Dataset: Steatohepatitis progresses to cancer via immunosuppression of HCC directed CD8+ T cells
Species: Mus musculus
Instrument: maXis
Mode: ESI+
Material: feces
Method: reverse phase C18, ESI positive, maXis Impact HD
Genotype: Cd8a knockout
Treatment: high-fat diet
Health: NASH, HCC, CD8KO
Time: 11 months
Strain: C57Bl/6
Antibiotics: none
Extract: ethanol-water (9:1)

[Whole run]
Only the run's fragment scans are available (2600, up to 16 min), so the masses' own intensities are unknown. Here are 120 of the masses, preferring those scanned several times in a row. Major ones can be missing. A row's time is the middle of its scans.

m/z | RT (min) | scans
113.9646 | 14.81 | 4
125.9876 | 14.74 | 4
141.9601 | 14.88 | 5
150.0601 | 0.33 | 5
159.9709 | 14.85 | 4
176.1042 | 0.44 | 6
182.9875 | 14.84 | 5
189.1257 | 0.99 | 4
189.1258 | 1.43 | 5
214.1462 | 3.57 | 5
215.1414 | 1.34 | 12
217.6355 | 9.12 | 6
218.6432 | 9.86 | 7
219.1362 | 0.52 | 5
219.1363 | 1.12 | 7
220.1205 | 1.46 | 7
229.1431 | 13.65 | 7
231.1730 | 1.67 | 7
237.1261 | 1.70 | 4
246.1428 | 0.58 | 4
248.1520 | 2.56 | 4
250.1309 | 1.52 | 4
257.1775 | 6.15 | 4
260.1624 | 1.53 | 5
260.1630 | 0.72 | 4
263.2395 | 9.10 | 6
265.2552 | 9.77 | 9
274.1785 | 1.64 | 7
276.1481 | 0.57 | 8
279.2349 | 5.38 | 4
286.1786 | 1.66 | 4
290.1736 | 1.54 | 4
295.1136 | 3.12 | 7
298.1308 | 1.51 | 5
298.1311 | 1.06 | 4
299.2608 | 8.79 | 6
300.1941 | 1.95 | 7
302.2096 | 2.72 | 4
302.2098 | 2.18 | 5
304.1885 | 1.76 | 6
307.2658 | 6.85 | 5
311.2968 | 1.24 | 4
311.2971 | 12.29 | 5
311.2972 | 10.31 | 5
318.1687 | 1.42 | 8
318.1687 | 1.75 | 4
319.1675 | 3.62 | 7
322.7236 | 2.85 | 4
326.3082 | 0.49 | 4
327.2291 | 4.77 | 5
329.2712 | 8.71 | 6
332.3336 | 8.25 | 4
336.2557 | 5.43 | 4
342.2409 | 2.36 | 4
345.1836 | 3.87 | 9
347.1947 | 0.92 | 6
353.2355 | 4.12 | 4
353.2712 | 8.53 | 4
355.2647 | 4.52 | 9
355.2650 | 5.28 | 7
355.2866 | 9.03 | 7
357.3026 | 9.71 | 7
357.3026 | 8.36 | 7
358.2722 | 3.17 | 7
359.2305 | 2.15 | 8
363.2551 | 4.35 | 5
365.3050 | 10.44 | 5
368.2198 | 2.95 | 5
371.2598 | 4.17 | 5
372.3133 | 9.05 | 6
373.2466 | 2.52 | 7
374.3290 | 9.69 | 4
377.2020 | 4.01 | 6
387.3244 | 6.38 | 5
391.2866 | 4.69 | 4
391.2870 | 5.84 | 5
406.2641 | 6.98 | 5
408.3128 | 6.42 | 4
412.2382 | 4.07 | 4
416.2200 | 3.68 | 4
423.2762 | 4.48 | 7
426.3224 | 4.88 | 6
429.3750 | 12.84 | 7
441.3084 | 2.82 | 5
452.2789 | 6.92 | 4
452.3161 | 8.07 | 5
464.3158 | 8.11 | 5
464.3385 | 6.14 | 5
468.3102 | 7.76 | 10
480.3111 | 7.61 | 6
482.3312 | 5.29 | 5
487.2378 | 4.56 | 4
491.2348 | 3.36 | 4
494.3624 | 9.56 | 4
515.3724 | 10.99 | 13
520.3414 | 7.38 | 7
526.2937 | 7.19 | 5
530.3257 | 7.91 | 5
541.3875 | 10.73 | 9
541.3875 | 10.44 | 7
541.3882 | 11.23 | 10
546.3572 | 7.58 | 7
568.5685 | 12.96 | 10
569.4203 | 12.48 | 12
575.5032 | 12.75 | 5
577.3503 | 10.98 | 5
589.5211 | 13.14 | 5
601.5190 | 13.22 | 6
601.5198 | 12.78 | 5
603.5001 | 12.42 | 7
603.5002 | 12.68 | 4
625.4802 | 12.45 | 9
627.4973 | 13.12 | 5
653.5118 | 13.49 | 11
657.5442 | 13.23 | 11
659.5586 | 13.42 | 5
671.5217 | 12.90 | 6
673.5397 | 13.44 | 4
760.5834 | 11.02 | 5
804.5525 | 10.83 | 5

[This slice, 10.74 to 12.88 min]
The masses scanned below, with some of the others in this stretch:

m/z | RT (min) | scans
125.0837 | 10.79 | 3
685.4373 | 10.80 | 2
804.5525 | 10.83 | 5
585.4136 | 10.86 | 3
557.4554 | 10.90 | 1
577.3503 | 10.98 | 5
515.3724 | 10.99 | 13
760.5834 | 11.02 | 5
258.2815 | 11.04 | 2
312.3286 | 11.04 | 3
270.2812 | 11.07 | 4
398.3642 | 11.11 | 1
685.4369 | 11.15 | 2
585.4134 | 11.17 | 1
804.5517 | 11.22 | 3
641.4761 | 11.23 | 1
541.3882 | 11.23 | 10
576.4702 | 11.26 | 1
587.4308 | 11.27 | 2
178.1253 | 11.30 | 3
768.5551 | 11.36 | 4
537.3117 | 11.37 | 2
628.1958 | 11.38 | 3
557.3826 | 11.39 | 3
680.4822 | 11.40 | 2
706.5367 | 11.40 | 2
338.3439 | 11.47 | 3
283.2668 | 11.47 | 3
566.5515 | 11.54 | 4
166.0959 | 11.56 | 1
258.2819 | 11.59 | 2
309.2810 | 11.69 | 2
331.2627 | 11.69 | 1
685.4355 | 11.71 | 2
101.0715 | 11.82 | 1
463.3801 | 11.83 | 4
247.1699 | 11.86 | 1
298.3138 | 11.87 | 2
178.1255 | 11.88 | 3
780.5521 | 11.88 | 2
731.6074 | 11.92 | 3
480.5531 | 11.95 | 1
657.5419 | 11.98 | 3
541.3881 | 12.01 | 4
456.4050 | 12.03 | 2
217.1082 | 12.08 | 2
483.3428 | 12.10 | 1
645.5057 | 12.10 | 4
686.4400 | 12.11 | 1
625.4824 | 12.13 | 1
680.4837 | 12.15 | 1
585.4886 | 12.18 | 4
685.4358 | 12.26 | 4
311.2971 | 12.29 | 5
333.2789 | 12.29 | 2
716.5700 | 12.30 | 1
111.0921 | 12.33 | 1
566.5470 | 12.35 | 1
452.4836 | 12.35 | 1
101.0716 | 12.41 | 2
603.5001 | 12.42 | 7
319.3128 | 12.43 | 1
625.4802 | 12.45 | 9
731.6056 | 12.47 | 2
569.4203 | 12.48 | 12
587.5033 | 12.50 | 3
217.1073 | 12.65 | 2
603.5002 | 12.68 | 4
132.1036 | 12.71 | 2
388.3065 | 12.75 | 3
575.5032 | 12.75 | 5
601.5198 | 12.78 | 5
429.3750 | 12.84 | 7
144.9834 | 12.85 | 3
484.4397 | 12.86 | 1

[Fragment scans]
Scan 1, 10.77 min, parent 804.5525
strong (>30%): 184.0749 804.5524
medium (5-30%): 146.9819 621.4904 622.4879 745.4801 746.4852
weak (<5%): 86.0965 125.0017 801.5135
Composition C44H80NNaO8P+; not identified further.
Peak assignments: 146.9819: C2H5NaO4P+; 745.4801: C41H71NaO8P+ loss of C3H9N; 746.4852: C40H70NNaO8P+ loss of C4H10; 804.5524: C44H80NNaO8P+ (precursor)

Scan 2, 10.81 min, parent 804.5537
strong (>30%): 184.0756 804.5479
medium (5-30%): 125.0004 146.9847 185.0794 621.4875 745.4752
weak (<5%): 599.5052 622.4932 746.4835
[M+H]+ of PC 38:7, C46H78NO8P.
Peak assignments: 125.0004: C2H6O4P+; 146.9847: C4H4O4P+

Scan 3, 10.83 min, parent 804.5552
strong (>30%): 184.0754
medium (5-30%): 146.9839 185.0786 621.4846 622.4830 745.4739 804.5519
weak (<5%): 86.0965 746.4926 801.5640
Composition C44H80NNaO8P+; not identified further.
Peak assignments: 86.0965: C5H12N+; 745.4739: C41H71NaO8P+ loss of C3H9N; 804.5519: C44H80NNaO8P+ (precursor)

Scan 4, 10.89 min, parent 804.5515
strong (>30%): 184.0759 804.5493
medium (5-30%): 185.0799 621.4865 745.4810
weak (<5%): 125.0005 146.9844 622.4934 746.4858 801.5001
[M+H]+ of PC 38:7, C46H78NO8P.
Peak assignments: 125.0005: C2H6O4P+; 745.4810: C43H70O8P+ loss of C3H9N; 804.5493: C46H79NO8P+ (precursor)

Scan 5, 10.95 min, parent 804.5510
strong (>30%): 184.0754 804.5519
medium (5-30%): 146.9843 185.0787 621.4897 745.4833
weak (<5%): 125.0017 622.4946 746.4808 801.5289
[M+H]+ of PC 38:7, C46H78NO8P.
Peak assignments: 146.9843: C4H4O4P+; 745.4833: C43H70O8P+ loss of C3H9N; 804.5519: C46H79NO8P+ (precursor)

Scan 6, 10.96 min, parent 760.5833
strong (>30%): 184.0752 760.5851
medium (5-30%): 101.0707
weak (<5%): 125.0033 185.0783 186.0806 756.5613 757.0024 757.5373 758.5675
[M+H]+ of PC 34:1, C42H82NO8P (rule-based lipid annotation).

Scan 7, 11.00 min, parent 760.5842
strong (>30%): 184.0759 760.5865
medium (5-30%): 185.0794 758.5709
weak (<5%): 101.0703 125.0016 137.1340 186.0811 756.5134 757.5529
Lipid: PC 34:1 (C42H82NO8P, [M+H]+).

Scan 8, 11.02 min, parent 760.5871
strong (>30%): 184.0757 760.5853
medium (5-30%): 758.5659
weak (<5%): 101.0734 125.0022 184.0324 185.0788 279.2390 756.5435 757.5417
[M+H]+ of PC 34:1, C42H82NO8P (rule-based lipid annotation).

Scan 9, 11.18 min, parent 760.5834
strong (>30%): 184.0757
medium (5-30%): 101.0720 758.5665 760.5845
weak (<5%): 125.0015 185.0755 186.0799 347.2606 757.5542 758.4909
Lipid: PC 34:1 (C42H82NO8P, [M+H]+).
Peak assignments: 125.0015: C2H6O4P+; 760.5845: C42H83NO8P+ (precursor)

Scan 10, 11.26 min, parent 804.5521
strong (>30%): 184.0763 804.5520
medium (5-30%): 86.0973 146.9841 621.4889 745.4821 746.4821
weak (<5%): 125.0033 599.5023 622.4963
Composition C44H80NNaO8P+; not identified further.
Peak assignments: 86.0973: C5H12N+; 745.4821: C41H71NaO8P+ loss of C3H9N; 746.4821: C40H70NNaO8P+ loss of C4H10; 804.5520: C44H80NNaO8P+ (precursor)

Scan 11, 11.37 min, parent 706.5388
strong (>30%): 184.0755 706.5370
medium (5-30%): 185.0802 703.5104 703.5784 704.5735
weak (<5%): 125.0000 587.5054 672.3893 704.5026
Level 3: PC 30:0 | C38H76NO8P | [M+H]+.

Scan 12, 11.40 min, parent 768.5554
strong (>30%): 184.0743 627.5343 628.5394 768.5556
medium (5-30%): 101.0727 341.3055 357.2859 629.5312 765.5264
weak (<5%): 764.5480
Composition C43H79NO8P+; not identified further.
Peak assignments: 184.0743: C5H15NO4P+; 341.3055: C21H41O3+; 627.5343: C41H71O4+; 768.5556: C43H79NO8P+ (precursor)

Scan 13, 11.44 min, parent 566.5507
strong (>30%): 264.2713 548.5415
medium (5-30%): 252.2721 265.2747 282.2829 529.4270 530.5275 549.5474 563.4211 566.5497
Lipid: Cer 18:1;O2/18:0 (C36H71NO3, [M+H]+). Double-bond positions are not determined.
Peak assignments: 252.2721: C17H34N+; 264.2713: C18H34N+; 282.2829: C18H36NO+; 530.5275: C36H68NO+ loss of 2 H2O; 548.5415: C36H70NO2+ loss of H2O; 566.5497: C36H72NO3+ (precursor)

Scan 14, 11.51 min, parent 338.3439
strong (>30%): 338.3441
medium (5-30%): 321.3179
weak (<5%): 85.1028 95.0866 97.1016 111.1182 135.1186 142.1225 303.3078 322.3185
Likely formula C22H43NO ([M+H]+, ion C22H44NO+).
Peak assignments: 85.1028: C6H13+; 95.0866: C7H11+; 97.1016: C7H13+; 111.1182: C8H15+; 135.1186: C10H15+; 142.1225: C8H16NO+; 303.3078: C22H39+ loss of H2O + NH3; 321.3179: C22H41O+ loss of NH3; 338.3441: C22H44NO+ (precursor)

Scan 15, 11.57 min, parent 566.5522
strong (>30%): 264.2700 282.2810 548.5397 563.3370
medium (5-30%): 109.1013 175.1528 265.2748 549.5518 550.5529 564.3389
[M+H]+ of Cer 18:1;O2/18:0, C36H71NO3 (rule-based lipid annotation).
Peak assignments: 109.1013: C8H13+; 264.2700: C18H34N+; 282.2810: C18H36NO+; 548.5397: C36H70NO2+ loss of H2O

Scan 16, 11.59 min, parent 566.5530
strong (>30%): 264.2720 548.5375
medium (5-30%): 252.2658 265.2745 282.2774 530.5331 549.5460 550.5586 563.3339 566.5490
Cer 18:1;O2/18:0, C36H71NO3, [M+H]+; ceramide by its class-specific fragments.
Peak assignments: 264.2720: C18H34N+; 282.2774: C18H36NO+; 530.5331: C36H68NO+ loss of 2 H2O; 548.5375: C36H70NO2+ loss of H2O; 566.5490: C36H72NO3+ (precursor)

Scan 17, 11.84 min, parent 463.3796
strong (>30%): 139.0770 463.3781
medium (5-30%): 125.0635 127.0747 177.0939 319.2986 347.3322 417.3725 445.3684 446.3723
Composition C29H51O4+; not identified further.
Peak assignments: 127.0747: C7H11O2+; 139.0770: C8H11O2+; 177.0939: C11H13O2+; 319.2986: C22H39O+; 347.3322: C24H43O+; 417.3725: C28H49O2+ loss of CH2O2; 445.3684: C29H49O3+ loss of H2O; 463.3781: C29H51O4+ (precursor)

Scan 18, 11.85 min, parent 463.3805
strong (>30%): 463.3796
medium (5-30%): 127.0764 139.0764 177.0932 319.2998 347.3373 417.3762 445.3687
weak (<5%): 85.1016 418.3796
Composition C29H51O4+; not identified further.
Peak assignments: 85.1016: C6H13+; 127.0764: C7H11O2+; 139.0764: C8H11O2+; 177.0932: C11H13O2+; 319.2998: C22H39O+; 417.3762: C28H49O2+ loss of CH2O2; 445.3687: C29H49O3+ loss of H2O; 463.3796: C29H51O4+ (precursor)

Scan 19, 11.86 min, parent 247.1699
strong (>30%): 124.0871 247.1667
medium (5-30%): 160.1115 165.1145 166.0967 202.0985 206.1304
Possibly a dimer of the ion at 124.0871. Candidate ion formulas, none certain: C16H23O2+, score 0.59.

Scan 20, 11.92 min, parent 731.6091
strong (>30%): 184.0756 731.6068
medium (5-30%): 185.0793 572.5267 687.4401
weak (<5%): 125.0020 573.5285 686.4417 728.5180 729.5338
Fragments are those of a sphingomyelin. Mass fits SM 36:1;O2, C41H83N2O6P, as [M+H]+.
Peak assignments: 125.0020: C2H6O4P+; 731.6068: C41H84N2O6P+ (precursor)

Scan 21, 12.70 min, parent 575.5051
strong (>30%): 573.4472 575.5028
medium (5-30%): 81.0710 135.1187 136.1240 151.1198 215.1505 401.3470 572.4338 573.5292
Low-mass fragments fit 135.1187 C10H15+, 81.0710 C6H9+.

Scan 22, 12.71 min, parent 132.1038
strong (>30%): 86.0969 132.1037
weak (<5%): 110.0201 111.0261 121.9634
Tentatively Leucine, CC(C)CC(N)C(=O)O or a related isomer (C6H13NO2, [M+H]+). Class: Carboxylic acids and derivatives.
Peak assignments: 86.0969: C5H12N+ loss of CH2O2; 132.1037: C6H14NO2+ (precursor)

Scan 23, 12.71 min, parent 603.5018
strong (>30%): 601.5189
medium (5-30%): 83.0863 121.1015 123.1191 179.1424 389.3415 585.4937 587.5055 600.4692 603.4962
Ion formula probably C38H67O5+. A better scan would help confirm this.

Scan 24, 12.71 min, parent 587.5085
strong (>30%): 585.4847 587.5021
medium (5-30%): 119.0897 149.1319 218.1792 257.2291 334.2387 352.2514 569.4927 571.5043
Ion formula probably C38H67O4+. A better scan would help confirm this.

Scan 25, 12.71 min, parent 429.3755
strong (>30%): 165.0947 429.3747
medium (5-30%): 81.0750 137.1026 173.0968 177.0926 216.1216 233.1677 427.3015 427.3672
Ion formula probably C29H49O2+.

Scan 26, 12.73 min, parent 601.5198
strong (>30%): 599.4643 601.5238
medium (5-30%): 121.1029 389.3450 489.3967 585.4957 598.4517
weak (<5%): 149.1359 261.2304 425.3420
Ion formula probably C39H69O4+.

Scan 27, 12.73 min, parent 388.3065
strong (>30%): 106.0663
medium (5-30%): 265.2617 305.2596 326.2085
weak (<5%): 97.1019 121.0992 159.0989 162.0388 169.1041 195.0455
Candidate ion formulas, none certain: C21H42NO5+, score 0.59. Assuming C21H42NO5+: assigned product ions: 106.0663 C7H8N+, 97.1019 C7H13+.

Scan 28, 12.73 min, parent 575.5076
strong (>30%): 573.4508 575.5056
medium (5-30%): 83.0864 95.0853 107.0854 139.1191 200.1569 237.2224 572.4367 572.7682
Low-mass fragments fit 83.0864 C6H11+.

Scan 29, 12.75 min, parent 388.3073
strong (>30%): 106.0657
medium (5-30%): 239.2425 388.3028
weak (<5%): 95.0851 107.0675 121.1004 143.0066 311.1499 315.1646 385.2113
Candidate ion formulas, none certain: C21H42NO5+, score 0.50.

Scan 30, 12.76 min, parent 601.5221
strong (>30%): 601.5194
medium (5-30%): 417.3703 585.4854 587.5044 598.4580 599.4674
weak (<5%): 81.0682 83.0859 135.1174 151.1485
Low-mass fragments fit 83.0859 C6H11+.

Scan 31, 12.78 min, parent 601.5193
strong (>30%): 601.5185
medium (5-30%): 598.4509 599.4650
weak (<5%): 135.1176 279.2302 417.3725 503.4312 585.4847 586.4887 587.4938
Unknown.

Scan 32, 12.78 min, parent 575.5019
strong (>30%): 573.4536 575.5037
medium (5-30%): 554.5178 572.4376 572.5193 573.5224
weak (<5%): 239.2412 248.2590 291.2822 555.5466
No annotation.

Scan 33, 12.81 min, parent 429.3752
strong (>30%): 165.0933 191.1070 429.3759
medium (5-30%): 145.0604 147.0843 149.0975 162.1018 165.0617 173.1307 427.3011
Ion formula probably C29H49O2+.

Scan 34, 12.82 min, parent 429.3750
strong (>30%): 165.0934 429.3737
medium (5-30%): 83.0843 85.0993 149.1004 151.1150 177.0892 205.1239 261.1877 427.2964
Ion formula probably C29H49O2+.

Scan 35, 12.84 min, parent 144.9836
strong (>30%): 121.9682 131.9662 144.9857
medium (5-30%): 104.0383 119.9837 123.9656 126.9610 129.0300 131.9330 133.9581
Likely inorganic or metal-containing ion.

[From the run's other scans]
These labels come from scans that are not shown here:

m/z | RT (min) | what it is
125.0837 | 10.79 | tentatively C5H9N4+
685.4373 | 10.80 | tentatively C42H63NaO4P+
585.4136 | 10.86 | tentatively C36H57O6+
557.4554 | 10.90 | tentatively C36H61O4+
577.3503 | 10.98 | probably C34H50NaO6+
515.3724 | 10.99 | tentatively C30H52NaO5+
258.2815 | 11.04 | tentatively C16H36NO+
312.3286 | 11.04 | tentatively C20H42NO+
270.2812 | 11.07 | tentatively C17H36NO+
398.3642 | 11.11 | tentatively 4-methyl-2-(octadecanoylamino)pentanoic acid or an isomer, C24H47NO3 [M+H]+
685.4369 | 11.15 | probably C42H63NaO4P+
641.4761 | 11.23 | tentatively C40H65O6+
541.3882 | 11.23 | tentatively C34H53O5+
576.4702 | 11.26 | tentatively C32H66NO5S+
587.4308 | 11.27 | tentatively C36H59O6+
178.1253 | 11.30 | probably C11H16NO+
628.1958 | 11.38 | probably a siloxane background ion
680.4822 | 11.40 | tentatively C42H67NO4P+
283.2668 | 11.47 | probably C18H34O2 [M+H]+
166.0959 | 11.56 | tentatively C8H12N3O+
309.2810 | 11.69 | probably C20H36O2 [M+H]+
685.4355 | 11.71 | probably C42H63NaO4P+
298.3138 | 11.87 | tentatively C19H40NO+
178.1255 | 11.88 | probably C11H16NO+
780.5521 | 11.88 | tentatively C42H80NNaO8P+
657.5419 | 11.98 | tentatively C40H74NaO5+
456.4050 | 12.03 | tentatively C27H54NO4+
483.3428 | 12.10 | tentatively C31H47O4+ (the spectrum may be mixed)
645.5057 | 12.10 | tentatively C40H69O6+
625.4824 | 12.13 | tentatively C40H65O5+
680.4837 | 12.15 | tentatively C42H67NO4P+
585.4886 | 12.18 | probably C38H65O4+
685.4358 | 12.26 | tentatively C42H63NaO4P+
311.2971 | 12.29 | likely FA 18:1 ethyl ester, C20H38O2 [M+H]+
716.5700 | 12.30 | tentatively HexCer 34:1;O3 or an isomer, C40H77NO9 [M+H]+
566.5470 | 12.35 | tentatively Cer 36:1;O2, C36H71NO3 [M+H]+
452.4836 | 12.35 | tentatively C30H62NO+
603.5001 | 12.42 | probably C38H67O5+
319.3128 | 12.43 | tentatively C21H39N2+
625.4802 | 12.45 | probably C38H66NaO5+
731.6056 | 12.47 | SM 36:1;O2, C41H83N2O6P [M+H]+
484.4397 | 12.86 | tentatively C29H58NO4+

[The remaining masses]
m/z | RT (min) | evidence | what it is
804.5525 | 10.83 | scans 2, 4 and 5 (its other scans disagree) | PC 38:7, C46H78NO8P [M+H]+
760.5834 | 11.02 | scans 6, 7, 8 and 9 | PC 34:1, C42H82NO8P [M+H]+
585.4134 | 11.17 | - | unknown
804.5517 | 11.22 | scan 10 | C44H80NNaO8P+
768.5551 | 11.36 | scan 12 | C43H79NO8P+
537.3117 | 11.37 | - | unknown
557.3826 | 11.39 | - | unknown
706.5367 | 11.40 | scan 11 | PC 30:0, C38H76NO8P [M+H]+
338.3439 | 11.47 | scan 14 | probably C22H43NO [M+H]+
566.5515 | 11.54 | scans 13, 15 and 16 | Cer 18:1;O2/18:0, C36H71NO3 [M+H]+
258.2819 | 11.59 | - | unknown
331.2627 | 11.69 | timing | probably [M+Na]+ of the molecule that gives 309.2810 (C20H36O2)
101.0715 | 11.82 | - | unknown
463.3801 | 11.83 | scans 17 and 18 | C29H51O4+
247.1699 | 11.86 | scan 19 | unknown
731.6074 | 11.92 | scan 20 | SM 36:1;O2, C41H83N2O6P [M+H]+
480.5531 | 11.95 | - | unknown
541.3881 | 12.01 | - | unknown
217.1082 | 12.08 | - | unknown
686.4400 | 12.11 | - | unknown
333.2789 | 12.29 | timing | probably [M+Na]+ of the molecule that gives 311.2971 (likely FA 18:1 ethyl ester)
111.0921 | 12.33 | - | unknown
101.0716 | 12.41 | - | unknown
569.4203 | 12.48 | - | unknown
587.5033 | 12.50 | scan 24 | tentatively C38H67O4+
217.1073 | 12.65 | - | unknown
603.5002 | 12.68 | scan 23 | tentatively C38H67O5+
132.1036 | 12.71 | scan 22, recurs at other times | tentatively Leucine or an isomer, C6H13NO2 [M+H]+ (perhaps background, or a peak's tail)
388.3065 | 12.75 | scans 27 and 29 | unknown
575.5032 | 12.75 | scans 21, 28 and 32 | unknown
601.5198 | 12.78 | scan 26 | tentatively C39H69O4+
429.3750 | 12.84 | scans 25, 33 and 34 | tentatively C29H49O2+
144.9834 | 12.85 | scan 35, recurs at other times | probably an inorganic or metal-containing ion (perhaps background, or a peak's tail)

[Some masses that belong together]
- At 11.69 min, 2 masses probably come from one molecule, C20H36O2: 309.2810 [M+H]+ and 331.2627 [M+Na]+.
- At 12.29 min, 2 masses probably come from one molecule, likely FA 18:1 ethyl ester (C20H38O2): 311.2971 [M+H]+ and 333.2789 [M+Na]+.